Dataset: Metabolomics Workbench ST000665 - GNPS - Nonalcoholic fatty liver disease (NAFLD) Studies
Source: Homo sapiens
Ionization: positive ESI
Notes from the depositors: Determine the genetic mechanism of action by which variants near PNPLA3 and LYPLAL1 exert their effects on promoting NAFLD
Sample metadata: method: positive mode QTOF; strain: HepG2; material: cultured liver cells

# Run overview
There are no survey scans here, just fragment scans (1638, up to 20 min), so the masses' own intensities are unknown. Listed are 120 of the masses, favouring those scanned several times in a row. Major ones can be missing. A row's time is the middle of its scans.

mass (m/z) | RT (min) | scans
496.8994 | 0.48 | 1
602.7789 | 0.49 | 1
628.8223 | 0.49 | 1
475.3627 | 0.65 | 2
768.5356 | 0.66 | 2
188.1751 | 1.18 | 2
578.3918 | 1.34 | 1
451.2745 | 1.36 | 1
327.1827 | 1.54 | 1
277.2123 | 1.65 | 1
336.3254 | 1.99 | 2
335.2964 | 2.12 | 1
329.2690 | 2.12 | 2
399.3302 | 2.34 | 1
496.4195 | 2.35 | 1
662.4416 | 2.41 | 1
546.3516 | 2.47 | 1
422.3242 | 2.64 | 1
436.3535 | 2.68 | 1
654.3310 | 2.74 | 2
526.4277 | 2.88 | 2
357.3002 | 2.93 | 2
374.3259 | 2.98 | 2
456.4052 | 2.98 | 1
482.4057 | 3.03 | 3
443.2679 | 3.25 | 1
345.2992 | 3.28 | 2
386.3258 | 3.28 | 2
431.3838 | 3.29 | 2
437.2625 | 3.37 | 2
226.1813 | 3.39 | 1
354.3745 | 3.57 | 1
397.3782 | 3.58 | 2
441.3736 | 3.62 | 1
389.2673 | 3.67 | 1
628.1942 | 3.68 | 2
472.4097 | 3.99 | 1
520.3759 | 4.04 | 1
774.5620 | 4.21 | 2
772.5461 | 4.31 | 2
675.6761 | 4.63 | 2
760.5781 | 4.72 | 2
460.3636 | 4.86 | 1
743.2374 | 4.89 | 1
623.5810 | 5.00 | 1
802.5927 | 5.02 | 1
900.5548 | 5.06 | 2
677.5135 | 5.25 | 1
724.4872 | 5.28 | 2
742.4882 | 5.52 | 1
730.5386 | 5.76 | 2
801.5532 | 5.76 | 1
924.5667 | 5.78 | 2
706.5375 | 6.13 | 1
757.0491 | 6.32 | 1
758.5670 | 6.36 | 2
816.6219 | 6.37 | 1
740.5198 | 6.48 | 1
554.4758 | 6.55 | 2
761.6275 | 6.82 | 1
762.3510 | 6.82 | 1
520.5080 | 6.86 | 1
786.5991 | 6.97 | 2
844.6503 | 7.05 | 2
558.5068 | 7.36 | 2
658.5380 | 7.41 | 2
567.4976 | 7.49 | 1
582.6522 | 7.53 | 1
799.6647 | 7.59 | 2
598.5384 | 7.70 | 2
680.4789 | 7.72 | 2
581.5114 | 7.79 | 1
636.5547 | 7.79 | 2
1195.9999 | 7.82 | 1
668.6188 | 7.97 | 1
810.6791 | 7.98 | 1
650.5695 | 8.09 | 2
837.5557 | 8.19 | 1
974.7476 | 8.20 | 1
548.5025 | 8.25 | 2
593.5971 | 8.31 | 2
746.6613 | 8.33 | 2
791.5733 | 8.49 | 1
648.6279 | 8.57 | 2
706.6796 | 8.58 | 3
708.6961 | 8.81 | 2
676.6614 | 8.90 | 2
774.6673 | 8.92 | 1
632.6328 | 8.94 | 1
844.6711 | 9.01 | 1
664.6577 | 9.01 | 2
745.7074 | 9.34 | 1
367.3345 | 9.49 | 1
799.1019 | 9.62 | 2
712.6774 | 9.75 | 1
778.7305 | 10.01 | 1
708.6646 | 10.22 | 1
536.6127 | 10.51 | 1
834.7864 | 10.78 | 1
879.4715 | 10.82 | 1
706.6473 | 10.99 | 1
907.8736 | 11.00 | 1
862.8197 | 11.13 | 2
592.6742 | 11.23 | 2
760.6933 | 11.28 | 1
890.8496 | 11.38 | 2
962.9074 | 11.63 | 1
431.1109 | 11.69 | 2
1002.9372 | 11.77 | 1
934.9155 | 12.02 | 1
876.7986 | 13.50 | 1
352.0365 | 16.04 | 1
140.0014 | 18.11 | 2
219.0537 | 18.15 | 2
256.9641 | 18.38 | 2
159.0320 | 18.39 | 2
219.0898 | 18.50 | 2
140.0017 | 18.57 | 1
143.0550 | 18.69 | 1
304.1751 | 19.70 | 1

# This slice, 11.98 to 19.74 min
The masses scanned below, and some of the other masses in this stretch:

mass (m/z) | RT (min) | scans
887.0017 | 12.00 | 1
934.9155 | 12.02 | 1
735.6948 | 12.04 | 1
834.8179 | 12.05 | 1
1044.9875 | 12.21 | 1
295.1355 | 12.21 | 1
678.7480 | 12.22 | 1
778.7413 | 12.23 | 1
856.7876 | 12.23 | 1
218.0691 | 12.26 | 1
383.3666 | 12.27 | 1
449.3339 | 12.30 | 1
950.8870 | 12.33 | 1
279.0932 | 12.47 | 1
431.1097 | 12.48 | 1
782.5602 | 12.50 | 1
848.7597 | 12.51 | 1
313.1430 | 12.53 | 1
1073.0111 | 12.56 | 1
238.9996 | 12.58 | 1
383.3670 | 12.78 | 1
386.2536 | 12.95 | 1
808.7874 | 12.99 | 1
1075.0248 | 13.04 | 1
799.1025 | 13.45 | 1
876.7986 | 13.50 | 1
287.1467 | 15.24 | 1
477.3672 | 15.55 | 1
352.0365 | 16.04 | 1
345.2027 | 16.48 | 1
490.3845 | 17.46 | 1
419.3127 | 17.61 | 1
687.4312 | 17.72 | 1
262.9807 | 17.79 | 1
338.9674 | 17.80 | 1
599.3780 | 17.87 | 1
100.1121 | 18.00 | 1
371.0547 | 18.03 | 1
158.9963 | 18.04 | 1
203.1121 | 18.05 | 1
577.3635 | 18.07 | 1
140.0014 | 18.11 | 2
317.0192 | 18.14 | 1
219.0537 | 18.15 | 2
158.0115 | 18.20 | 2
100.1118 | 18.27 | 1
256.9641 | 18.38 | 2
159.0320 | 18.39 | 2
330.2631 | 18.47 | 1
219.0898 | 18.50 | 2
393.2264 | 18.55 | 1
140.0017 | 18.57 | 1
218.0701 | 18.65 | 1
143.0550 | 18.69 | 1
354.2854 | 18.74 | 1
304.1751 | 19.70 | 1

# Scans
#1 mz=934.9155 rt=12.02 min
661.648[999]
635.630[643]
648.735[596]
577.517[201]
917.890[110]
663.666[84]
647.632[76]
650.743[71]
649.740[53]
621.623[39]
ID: Tentative composition C60H120NO5+. (p = 0.74).
Fragment ions:
- 917.890 = C60H117O5+
- 663.666 = C44H87O3+
- 661.648 = C44H85O3+
- 648.735 = C45H94N+
- 647.632 = C43H83O3+
- 635.630 = C42H83O3+

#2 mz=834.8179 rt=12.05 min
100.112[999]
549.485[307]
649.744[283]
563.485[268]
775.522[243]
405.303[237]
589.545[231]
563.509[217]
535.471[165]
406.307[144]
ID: By mass alone: 100.112 C6H14N+.

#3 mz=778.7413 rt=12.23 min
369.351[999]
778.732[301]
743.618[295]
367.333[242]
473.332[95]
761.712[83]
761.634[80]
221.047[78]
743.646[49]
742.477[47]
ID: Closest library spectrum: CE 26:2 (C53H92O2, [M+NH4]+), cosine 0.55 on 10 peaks; too weak to name it.

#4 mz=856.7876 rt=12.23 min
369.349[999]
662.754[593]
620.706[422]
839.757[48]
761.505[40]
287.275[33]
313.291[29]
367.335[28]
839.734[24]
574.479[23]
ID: Tentative composition C59H102NO2+. (p = 0.70).
Fragment ions:
- 620.706 = C43H90N+
- 369.349 = C27H45+

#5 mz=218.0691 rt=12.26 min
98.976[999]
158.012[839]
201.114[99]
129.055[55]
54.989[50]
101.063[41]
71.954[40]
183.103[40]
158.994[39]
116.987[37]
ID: Reads as calcium adduct ion (CaC7H16NO4+). (p = 0.62)

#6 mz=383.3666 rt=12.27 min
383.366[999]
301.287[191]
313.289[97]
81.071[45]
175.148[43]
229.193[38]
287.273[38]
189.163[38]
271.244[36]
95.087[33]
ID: Tentative composition C28H47+. (p = 0.53).
Fragment ions:
- 383.366 = precursor
- 313.289 = C23H37+
- 287.273 = C21H35+
- 271.244 = C20H31+
- 189.163 = C14H21+
- 175.148 = C13H19+
- 95.087 = C7H11+
- 81.071 = C6H9+

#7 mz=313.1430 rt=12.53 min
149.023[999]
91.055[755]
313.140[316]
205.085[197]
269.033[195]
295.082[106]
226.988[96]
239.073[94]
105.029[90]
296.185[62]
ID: Ranked ion formulas (unconfirmed): C19H21O4+, score 0.85. Top candidate: [M+H]+ of C19H20O4. If C19H21O4+: peaks explained: 205.085 C12H13O3+, 149.023 C8H5O3+, 91.055 C7H7+.

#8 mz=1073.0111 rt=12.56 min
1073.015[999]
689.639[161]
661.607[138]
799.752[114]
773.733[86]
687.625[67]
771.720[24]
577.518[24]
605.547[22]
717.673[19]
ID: The ion is C69H134NO6+. (p = 0.92).
Fragment ions:
- 1073.015 = precursor
- 799.752 = C53H99O4+
- 773.733 = C51H97O4+
- 771.720 = C51H95O4+
- 717.673 = C47H89O4+
- 687.625 = C45H83O4+
- 605.547 = C39H73O4+

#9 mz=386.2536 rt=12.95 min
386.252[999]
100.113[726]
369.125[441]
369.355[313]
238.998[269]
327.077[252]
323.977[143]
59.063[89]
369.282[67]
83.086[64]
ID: By mass alone: 100.113 C6H14N+, 83.086 C6H11+.

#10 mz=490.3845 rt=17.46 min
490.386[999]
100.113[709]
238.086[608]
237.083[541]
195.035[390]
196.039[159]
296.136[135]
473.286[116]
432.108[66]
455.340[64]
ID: By mass alone: 100.113 C6H14N+.

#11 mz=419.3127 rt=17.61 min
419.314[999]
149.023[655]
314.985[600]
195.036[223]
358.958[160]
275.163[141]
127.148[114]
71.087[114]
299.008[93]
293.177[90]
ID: [M+H]+ of C26H42O4; probably Diisononyl phthalate, CC(C)CCCCCCOC(=O)c1ccccc1C(=O)OCCCCCCC(C)C or a near isomer.

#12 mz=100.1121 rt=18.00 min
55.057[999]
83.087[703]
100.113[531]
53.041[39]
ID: The ion is C6H14N+.

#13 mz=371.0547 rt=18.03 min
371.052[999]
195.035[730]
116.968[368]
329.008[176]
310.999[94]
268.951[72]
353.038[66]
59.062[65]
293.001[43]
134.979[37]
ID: Reads as metal adduct ion. (p = 0.78)

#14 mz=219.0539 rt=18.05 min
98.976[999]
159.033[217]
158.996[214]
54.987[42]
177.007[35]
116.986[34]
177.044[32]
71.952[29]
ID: Reads as metal adduct ion. (p = 0.60)

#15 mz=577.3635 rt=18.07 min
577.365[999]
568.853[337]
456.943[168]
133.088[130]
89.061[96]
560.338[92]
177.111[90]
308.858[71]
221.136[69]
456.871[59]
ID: Losses from the precursor: NH3 to 560.338. By mass alone: 89.061 C4H9O2+. Often a marker: 89.061 (polyethylene glycol unit); isomers are possible.

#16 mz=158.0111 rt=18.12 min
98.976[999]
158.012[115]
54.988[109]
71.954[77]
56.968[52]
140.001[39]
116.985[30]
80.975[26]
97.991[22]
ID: Reads as inorganic or metal-containing ion. (p = 0.80)

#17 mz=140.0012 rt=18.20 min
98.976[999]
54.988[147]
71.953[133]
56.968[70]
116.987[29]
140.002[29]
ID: Reads as inorganic or metal-containing ion. (p = 0.80)

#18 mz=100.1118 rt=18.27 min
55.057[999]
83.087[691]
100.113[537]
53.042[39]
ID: The ion is C6H14N+.

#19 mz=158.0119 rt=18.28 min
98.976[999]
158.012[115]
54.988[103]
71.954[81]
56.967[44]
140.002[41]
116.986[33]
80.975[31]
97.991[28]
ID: Reads as inorganic or metal-containing ion. (p = 0.80)

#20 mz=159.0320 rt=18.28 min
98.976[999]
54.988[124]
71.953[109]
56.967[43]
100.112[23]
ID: Reads as inorganic or metal-containing ion. (p = 0.80)

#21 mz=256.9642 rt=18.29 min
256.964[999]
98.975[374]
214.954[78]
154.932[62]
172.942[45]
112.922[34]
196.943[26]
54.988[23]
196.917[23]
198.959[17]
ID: Reads as inorganic or metal-containing ion. (p = 0.80)

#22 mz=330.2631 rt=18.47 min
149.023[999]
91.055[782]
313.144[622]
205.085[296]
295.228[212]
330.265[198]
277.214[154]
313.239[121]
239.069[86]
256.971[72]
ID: The ion is C18H36NO4+.

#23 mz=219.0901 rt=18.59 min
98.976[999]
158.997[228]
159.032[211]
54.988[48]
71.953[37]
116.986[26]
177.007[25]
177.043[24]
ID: Reads as metal adduct ion. (p = 0.71)

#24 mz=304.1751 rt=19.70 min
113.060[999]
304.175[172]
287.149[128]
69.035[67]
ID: The ion is C14H26NO6+. (p = 1.00). Likely class: Carboxylic acids and derivatives.
Fragment ions:
- 304.175 = precursor
- 287.149 = C14H23O6+
- 113.060 = C6H9O2+

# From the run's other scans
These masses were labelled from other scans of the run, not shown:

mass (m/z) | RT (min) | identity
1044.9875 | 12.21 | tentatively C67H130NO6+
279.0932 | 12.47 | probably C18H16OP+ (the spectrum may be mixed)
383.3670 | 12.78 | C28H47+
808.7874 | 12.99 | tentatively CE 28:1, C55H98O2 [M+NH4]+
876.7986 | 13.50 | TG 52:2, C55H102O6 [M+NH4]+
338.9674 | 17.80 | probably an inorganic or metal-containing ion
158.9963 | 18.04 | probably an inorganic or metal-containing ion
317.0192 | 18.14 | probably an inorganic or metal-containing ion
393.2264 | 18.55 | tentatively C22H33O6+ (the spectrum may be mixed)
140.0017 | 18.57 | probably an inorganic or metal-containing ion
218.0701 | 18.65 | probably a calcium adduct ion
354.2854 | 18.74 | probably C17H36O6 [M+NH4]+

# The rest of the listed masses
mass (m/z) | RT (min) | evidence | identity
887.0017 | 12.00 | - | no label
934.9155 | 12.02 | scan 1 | tentatively C60H120NO5+
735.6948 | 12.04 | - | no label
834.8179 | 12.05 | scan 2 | no label
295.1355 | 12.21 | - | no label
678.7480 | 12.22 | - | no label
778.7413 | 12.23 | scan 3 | no label
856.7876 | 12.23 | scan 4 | tentatively C59H102NO2+
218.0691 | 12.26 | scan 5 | probably a calcium adduct ion
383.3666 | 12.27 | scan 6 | tentatively C28H47+
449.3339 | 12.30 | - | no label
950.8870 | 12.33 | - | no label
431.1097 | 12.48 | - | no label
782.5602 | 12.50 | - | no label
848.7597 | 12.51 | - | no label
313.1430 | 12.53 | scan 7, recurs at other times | no label (perhaps background, or a peak's tail)
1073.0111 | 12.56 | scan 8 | C69H134NO6+
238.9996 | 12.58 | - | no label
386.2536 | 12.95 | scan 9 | no label
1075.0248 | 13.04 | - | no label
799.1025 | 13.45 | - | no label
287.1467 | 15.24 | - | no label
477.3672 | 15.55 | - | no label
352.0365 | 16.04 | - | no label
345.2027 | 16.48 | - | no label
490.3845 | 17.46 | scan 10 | no label
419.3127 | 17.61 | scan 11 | likely Diisononyl phthalate or an isomer, C26H42O4 [M+H]+, usually a lab contaminant
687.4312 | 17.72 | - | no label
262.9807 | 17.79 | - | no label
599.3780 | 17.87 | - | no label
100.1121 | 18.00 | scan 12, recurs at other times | probably C6H14N+ (perhaps background, or a peak's tail)
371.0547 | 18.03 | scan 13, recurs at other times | probably a metal adduct ion (perhaps background, or a peak's tail)
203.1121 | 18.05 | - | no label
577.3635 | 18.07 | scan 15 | no label
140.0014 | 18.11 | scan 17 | probably an inorganic or metal-containing ion
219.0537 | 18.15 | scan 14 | probably a metal adduct ion
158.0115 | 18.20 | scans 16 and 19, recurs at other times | probably an inorganic or metal-containing ion (perhaps background, or a peak's tail)
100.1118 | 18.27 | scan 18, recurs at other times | probably C6H14N+ (perhaps background, or a peak's tail)
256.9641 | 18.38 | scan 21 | probably an inorganic or metal-containing ion
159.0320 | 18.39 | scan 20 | probably an inorganic or metal-containing ion
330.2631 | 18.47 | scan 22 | probably C18H36NO4+
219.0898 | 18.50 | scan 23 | probably a metal adduct ion
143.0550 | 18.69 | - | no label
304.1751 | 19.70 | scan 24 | C14H26NO6+